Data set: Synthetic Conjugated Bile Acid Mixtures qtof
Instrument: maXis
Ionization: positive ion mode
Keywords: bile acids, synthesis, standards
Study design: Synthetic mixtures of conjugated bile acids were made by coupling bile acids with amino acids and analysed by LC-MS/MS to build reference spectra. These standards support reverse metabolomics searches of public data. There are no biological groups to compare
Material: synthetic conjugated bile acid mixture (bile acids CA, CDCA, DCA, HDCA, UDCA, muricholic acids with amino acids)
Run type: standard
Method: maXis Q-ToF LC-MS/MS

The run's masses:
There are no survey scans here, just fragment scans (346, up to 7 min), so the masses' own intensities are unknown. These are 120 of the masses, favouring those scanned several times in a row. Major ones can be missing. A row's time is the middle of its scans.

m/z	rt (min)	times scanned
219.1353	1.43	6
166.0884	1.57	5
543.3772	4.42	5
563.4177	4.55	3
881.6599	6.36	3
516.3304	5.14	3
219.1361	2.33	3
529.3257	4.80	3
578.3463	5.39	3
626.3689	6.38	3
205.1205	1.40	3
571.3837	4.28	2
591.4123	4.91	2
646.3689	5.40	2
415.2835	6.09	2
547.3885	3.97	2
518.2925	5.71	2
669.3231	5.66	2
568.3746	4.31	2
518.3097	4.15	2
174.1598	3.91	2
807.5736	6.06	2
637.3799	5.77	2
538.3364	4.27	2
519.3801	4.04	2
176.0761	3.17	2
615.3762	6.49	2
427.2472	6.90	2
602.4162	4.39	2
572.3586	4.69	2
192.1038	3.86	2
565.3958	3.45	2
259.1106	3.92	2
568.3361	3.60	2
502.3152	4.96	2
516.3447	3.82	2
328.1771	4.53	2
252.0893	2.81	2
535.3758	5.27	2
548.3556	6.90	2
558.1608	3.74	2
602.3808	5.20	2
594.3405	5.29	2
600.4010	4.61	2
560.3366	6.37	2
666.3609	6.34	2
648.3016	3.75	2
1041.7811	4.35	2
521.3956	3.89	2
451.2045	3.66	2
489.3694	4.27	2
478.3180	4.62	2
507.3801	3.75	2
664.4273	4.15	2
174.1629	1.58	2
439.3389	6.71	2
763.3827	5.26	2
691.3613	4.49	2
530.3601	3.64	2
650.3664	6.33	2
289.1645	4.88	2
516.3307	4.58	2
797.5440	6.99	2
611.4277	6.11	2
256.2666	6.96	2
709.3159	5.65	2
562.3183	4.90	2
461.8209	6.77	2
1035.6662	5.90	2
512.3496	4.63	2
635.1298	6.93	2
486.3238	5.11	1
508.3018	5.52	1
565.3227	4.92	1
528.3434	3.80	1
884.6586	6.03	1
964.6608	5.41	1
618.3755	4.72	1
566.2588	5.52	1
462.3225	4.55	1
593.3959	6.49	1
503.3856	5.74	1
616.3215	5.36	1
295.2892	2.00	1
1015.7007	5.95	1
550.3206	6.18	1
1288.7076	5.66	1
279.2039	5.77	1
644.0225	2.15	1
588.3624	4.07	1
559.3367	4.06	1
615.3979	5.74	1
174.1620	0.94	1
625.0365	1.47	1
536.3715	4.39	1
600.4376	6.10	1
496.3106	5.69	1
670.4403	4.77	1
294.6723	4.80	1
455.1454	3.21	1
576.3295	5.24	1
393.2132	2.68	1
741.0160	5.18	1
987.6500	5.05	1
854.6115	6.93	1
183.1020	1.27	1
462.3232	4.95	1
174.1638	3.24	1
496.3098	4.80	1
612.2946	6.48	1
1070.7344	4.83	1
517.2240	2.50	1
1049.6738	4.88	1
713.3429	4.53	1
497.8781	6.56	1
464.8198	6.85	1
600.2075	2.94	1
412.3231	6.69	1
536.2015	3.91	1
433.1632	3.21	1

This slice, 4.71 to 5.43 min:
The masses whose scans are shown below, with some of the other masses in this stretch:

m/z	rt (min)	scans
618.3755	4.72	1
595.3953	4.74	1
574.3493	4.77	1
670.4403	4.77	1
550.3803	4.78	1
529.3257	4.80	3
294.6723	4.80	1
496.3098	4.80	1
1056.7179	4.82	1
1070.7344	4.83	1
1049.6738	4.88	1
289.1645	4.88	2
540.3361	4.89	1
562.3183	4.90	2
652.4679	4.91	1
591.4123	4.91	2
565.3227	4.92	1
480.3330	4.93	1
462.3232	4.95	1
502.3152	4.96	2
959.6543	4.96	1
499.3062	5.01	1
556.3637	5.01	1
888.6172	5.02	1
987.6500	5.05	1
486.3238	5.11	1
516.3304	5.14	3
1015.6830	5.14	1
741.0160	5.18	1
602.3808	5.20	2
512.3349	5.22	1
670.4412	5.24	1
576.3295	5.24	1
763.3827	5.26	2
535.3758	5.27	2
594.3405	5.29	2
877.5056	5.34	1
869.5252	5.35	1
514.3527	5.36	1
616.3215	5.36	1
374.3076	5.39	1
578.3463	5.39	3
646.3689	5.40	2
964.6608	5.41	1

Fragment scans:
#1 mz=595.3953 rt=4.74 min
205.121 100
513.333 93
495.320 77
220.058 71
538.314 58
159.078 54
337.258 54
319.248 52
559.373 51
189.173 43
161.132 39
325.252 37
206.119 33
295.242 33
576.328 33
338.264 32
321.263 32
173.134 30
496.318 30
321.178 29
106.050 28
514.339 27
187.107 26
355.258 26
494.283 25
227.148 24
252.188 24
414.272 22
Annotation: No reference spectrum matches. No confident formula. Losses from the precursor: 2 H2O to 559.373. Low-mass fragments fit 106.050 C3H8NO3+.

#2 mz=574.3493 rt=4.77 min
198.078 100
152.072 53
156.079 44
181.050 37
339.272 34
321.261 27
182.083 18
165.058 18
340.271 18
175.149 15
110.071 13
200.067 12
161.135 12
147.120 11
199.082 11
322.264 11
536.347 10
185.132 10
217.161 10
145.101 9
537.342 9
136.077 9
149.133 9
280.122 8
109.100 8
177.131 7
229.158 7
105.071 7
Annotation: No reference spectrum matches. No confident formula. Low-mass fragments fit 152.072 C8H10NO2+, 149.133 C11H17+, 136.077 C8H10NO+, 110.071 C5H8N3+, 105.071 C8H9+.

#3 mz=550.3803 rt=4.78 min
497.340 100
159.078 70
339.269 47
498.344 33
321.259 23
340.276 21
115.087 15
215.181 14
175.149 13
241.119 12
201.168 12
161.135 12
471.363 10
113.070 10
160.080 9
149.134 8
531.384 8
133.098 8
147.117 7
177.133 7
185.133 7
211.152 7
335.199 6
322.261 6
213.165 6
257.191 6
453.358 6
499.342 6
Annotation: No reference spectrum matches. No confident formula. Low-mass fragments fit 115.087 C5H11N2O+.

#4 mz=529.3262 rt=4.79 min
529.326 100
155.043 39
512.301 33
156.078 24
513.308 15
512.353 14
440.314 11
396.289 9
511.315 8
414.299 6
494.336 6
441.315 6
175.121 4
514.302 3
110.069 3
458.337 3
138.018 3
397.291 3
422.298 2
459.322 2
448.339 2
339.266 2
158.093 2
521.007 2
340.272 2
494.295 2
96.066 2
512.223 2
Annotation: Likely Asn-UDCA, CC(CCC(=O)NC(CC(N)=O)C(=O)O)C1CCC2C3C(O)CC4CC(O)CCC4(C)C3CCC12C or a close isomer (C28H46N2O6, [M+Na]+).
Candidates for C28H46N2O6 [M+Na]+, with the chance of each:
- Asn-UDCA, CC(CCC(=O)NC(CC(N)=O)C(=O)O)C1CCC2C3C(O)CC4CC(O)CCC4(C)C3CCC12C 21%
- something else 79%
Peaks:
- 138.018: C4H5NNaO3+
- 155.043: C4H8N2NaO3+
- 156.078: C9H11NNa+
- 158.093: C9H13NNa+
- 175.121: C9H16N2Na+
- 440.314: C26H43NNaO3+
- 441.315: C27H41N2O3+
- 511.315: C28H44N2NaO5+
- 512.301: C28H43NNaO6+
- 513.308: C28H44NNaO6+•
- 529.326: precursor

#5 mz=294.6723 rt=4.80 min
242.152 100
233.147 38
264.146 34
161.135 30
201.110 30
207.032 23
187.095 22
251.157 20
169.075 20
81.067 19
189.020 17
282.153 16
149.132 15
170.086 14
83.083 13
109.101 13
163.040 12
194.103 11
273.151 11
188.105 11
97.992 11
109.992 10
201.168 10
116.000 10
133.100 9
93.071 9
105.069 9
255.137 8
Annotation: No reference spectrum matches. No confident formula.

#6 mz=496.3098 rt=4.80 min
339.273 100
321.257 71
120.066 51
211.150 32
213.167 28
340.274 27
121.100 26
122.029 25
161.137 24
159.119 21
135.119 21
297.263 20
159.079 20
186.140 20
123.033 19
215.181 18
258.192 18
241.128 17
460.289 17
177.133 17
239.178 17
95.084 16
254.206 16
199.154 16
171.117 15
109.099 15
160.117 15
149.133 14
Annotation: Likely Cys-UDCA, CC(CCC(=O)NC(CS)C(=O)O)C1CCC2C3C(O)CC4CC(O)CCC4(C)C3CCC12C or a close isomer (C27H45NO5S, [M+H]+).
Candidates for C27H45NO5S [M+H]+, with the chance of each:
- Cys-UDCA, CC(CCC(=O)NC(CS)C(=O)O)C1CCC2C3C(O)CC4CC(O)CCC4(C)C3CCC12C 10%
- something else 90%
Peaks:
- 120.066: C4H10NO3+
- 123.033: C6H5NO2+•
- 149.133: C11H17+
- 161.137: C9H21S+
- 171.117: C13H15+
- 186.140: C14H18+•
- 211.150: C16H19+
- 213.167: C13H25S+
- 215.181: C16H23+
- 241.128: C13H21O2S+
- 297.263: C19H37S+
- 321.257: C24H33+
- 460.289: C27H42NO3S+

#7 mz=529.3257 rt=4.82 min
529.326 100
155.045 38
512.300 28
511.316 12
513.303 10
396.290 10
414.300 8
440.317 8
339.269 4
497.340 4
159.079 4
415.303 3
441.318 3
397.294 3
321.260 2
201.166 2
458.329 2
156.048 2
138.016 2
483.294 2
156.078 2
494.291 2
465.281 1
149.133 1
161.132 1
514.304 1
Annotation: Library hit: Asn-UDCA; C28H46N2O6; [M+Na]+; CC(CCC(=O)NC(CC(N)=O)C(=O)O)C1CCC2C3C(O)CC4CC(O)CCC4(C)C3CCC12C.
Peaks:
- 138.016: C4H5NNaO3+
- 149.133: C11H17+
- 155.045: C6H7N2O3+
- 156.078: C9H11NNa+
- 159.079: C9H12NaO+
- 161.132: C12H17+
- 321.260: C24H33+
- 511.316: C28H44N2NaO5+
- 512.300: C28H43NNaO6+
- 529.326: precursor

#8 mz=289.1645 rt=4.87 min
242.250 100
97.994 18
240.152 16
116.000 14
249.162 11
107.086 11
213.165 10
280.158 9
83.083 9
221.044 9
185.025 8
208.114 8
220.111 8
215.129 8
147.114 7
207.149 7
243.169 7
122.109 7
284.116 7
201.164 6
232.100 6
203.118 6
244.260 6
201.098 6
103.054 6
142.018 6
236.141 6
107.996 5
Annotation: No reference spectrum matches. No confident formula. Low-mass fragments fit 107.086 C8H11+.

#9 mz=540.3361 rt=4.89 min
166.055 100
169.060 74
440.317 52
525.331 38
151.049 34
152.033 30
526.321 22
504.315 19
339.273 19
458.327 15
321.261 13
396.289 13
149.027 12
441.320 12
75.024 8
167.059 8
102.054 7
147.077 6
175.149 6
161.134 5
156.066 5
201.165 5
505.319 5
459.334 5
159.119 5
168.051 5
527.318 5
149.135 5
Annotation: Ion C29H50NO6S+, likely [M+H]+ of C29H49NO6S; structure open.
Peaks:
- 149.027: C5H9O3S+
- 156.066: C7H10NO3+
- 161.134: C12H17+
- 166.055: C5H12NO3S+
- 168.051: C4H10NO6+
- 175.149: C13H19+
- 201.165: C15H21+
- 321.261: C21H37S+
- 396.289: C26H38NO2+
- 440.317: C28H42NO3+
- 458.327: C28H44NO4+
- 504.315: C29H46NO4S+
- 526.321: C28H48NO6S+

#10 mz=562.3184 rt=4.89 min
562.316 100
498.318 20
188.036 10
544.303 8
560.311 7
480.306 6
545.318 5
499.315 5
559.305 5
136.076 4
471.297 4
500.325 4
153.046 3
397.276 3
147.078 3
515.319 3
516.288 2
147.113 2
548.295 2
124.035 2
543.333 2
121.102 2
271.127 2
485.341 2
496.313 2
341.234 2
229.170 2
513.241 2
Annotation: Comes out with scan 9, and together they fit one molecule, C29H49NO6S, as [M+H]+ there and [M+Na]+ here. That would make the ion C29H49NNaO6S+.
Peaks:
- 121.102: C9H13+
- 124.035: C7H8S+•
- 136.076: C8H10NO+
- 147.078: C8H12NaO+
- 341.234: C19H33O5+
- 496.313: C27H46NO5S+
- 498.318: C28H45NNaO5+
- 516.288: C28H45NaO5S+•
- 545.318: C29H48NNaO5S+•

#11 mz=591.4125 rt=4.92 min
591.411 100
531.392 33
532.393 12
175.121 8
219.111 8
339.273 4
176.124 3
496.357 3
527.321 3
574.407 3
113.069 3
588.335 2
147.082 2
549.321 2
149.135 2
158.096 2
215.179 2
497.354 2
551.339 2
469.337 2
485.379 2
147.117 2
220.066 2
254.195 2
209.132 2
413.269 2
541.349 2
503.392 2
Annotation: Ion C32H55N4O6+, likely [M+H]+ of C32H54N4O6; structure open. A better scan would help confirm this.
Candidates for C32H54N4O6 [M+H]+, with the chance of each:
- CC(=O)OC1CCC2(C)C(CCC3C2CC(O)C2(C)C(C(C)CCC(=O)NC(CCCNC(=N)N)C(=O)O)CCC32)C1 (in silico) 7%
- CC(=O)OC1CC2CC(O)CCC2(C)C2CCC3(C)C(C(C)CCC(=O)NC(CCCNC(=N)N)C(=O)O)CCC3C12 (in silico) 6%
- CC(=O)OC1CCC2(C)C(C1)CC(O)C1C2CCC2(C)C(C(C)CCC(=O)NC(CCCNC(=N)N)C(=O)O)CCC12 (in silico) 5%
- something else 82%
Peaks:
- 147.082: C10H11O+
- 147.117: C11H15+
- 158.096: C11H12N+
- 215.179: C16H23+
- 413.269: C26H37O4+
- 469.337: C24H45N4O5+
- 496.357: C30H46N3O3+
- 531.392: C30H51N4O4+
- 591.411: precursor

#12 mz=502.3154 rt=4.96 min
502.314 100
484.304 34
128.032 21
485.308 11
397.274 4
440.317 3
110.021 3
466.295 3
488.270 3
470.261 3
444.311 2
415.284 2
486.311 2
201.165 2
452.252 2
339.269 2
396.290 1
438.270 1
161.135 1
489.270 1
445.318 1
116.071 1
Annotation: Likely Ser-DCA, CC(CCC(=O)NC(CO)C(=O)O)C1CCC2C3CCC4CC(O)CCC4(C)C3CC(O)C12C or a close isomer (C27H45NO6, [M+Na]+). Class: Steroids and steroid derivatives.
Peaks:
- 110.021: C3H5NNaO2+
- 128.032: C3H7NNaO3+
- 201.165: C15H21+
- 440.317: C26H43NNaO3+
- 484.304: C27H43NNaO5+
- 502.314: precursor

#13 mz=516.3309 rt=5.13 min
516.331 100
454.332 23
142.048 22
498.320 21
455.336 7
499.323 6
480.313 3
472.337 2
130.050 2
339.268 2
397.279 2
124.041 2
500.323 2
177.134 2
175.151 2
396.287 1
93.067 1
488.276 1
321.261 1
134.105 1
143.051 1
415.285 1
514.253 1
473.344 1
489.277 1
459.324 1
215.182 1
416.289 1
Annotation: Ion formula C28H47NNaO6+; adduct and structure open.
Peaks:
- 124.041: C6H6NO2+
- 130.050: C5H8NO3+
- 142.048: C4H9NNaO3+
- 396.287: C24H39NNaO2+
- 454.332: C27H45NNaO3+
- 498.320: C28H45NNaO5+
- 516.331: precursor

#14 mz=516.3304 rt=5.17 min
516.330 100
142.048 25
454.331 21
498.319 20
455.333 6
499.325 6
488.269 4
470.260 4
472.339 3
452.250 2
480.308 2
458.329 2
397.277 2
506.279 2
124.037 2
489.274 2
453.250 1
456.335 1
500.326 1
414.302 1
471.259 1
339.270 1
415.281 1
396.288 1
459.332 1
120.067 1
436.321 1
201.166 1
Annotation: [M+Na]+, C28H47NO6, CC(O)C(NC(=O)CCC(C)C1CCC2C3C(O)CC4CC(O)CCC4(C)C3CCC12C)C(=O)O, Thr-UDCA [level 2].
Peaks:
- 120.067: C4H10NO3+
- 124.037: C4H7NNaO2+
- 142.048: C4H9NNaO3+
- 396.288: C24H39NNaO2+
- 397.277: C26H37O3+
- 415.281: C24H40NaO4+
- 436.321: C27H43NNaO2+
- 454.331: C27H45NNaO3+
- 472.339: C27H47NNaO4+
- 498.319: C28H45NNaO5+
- 516.330: precursor

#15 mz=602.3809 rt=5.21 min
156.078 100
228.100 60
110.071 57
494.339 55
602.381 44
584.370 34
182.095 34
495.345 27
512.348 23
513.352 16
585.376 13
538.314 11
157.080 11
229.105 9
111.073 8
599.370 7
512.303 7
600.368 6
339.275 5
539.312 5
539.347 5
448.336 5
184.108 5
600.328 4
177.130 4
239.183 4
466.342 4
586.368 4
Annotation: Ion C33H52N3O7+, likely [M+H]+ of C33H51N3O7; structure open.
Peaks:
- 110.071: C5H8N3+
- 156.078: C6H10N3O2+
- 182.095: C10H14O3+•
- 184.108: C8H14N3O2+
- 494.339: C30H44N3O3+
- 512.303: C30H42NO6+
- 512.348: C30H46N3O4+
- 513.352: C27H49N2O7+
- 539.312: C31H43N2O6+
- 539.347: C32H47N2O5+
- 584.370: C33H50N3O6+
- 602.381: precursor

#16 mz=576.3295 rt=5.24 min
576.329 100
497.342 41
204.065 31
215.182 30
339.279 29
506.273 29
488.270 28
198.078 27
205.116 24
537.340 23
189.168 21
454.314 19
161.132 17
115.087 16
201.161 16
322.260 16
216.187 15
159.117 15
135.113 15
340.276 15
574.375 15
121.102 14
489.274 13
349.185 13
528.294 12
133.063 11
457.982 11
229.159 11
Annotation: Ion formula C33H47NNaO6+; adduct and structure open. This ion alone may not settle the call.

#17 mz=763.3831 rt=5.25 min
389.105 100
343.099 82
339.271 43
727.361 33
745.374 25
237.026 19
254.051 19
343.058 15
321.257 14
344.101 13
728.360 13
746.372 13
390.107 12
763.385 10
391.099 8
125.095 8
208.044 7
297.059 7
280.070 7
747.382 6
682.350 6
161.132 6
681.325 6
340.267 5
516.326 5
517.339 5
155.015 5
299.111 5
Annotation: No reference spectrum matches. No confident formula. Losses from the precursor: H2O to 745.374, 2 H2O to 727.361.

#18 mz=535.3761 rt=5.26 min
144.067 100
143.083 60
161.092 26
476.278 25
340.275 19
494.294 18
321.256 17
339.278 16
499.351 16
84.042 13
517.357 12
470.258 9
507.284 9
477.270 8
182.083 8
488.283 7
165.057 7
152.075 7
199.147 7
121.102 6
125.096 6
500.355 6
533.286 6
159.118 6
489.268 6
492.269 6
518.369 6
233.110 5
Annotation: Ion formula C30H51N2O6+; adduct and structure open.
Peaks:
- 121.102: C9H13+
- 125.096: C8H13O+
- 144.067: C6H10NO3+
- 159.118: C12H15+
- 161.092: C6H13N2O3+
- 321.256: C19H33N2O2+

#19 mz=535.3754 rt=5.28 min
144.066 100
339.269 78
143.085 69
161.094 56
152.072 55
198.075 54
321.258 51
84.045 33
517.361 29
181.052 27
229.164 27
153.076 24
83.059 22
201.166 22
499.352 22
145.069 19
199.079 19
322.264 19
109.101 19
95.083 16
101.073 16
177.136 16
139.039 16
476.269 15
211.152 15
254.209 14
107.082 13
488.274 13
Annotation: Ion C30H51N2O6+, likely [M+H]+ of C30H50N2O6; structure open.

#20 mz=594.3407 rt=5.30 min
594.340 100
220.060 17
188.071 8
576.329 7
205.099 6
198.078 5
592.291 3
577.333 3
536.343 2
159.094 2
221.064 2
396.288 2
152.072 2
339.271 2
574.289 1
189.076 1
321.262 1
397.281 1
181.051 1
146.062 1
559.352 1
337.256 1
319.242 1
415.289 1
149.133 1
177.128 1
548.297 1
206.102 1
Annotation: Level 2: Ldopa-udca | C33H49NO7 | [M+Na]+ | CC(CCC(=O)NC(Cc1ccc(O)c(O)c1)C(=O)O)C1CCC2C3C(O)CC4CC(O)CCC4(C)C3CCC12C.
Peaks:
- 149.133: C11H17+
- 177.128: C12H17O+
- 181.051: C9H9O4+
- 188.071: C11H10NO2+
- 220.060: C11H10NO4+
- 337.256: C24H33O+
- 548.297: C31H43NNaO6+
- 576.329: C33H47NNaO6+
- 594.340: precursor

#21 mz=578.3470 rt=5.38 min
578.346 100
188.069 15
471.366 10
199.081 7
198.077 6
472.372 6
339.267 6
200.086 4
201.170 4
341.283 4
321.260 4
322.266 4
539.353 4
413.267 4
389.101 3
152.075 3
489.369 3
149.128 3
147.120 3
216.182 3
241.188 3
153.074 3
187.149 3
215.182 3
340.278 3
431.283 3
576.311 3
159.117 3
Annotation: Tentative composition C33H49NNaO6+. A better scan would help confirm this.
Peaks:
- 159.117: C12H15+
- 187.149: C14H19+
- 188.069: C9H11NNaO2+
- 198.077: C9H12NO4+
- 321.260: C24H33+
- 340.278: C24H36O+•
- 431.283: C26H39O5+
- 578.346: precursor

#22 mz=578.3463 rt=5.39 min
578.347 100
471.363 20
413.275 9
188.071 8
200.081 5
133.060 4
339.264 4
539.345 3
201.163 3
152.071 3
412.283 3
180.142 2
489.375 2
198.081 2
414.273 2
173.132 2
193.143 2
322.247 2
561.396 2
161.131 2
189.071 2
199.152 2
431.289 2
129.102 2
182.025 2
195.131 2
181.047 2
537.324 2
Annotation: Tentative composition C33H49NNaO6+. A better scan would help confirm this.
Peaks:
- 152.071: C8H10NO2+
- 181.047: C7H10NaO4+
- 188.071: C11H10NO2+
- 189.071: C15H9+
- 193.143: C9H21O4+
- 200.081: C11H13NaO2+•
- 414.273: C24H39NaO4+•
- 471.363: C32H48NaO+
- 537.324: C33H45O6+
- 578.347: precursor

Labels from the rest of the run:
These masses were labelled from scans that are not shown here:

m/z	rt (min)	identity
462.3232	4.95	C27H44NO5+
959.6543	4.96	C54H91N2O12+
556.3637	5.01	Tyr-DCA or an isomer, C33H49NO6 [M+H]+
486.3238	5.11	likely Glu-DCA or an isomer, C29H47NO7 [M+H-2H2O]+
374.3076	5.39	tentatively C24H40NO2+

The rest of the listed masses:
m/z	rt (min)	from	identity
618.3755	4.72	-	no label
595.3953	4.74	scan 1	no label
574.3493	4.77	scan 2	no label
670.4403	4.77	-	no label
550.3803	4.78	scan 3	no label
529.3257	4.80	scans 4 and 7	likely Asn-UDCA or an isomer, C28H46N2O6 [M+Na]+
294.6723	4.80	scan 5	no label
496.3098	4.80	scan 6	likely Cys-UDCA or an isomer, C27H45NO5S [M+H]+
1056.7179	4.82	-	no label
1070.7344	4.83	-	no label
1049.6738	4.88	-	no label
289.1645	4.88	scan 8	no label
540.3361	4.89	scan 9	probably C29H49NO6S [M+H]+
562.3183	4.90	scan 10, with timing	probably [M+Na]+ of the molecule that gives 540.3361 (C29H49NO6S)
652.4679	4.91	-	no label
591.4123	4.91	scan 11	probably C32H54N4O6 [M+H]+
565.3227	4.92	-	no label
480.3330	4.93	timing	probably [M+H]+ of the molecule that gives 502.3152 (likely Ser-DCA or an isomer)
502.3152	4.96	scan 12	likely Ser-DCA or an isomer, C27H45NO6 [M+Na]+
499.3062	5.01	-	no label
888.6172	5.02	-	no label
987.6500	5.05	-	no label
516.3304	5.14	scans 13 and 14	putatively Thr-UDCA, C28H47NO6 [M+Na]+
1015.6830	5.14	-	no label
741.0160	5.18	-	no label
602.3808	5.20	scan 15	probably C33H51N3O7 [M+H]+
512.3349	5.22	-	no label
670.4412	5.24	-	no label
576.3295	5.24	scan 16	probably C33H47NNaO6+
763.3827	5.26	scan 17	no label
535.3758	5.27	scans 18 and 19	probably C30H50N2O6 [M+H]+
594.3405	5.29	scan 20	putatively Ldopa-udca, C33H49NO7 [M+Na]+
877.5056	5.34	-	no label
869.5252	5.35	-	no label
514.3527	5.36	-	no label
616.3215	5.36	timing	probably [M+2Na-H]+ of the molecule that gives 594.3405 (putatively Ldopa-udca)
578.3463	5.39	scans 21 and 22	tentatively C33H49NNaO6+
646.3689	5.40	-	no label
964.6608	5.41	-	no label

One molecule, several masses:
- At 4.89 min, 2 masses probably come from one molecule, C29H49NO6S: 540.3361 [M+H]+ and 562.3183 [M+Na]+.
- At 4.96 min, 2 masses probably come from one molecule, likely Ser-DCA or an isomer (C27H45NO6): 502.3152 [M+Na]+ and 480.3330 [M+H]+.
- At 5.29 min, 2 masses probably come from one molecule, putatively Ldopa-udca (C33H49NO7): 594.3405 [M+Na]+ and 616.3215 [M+2Na-H]+.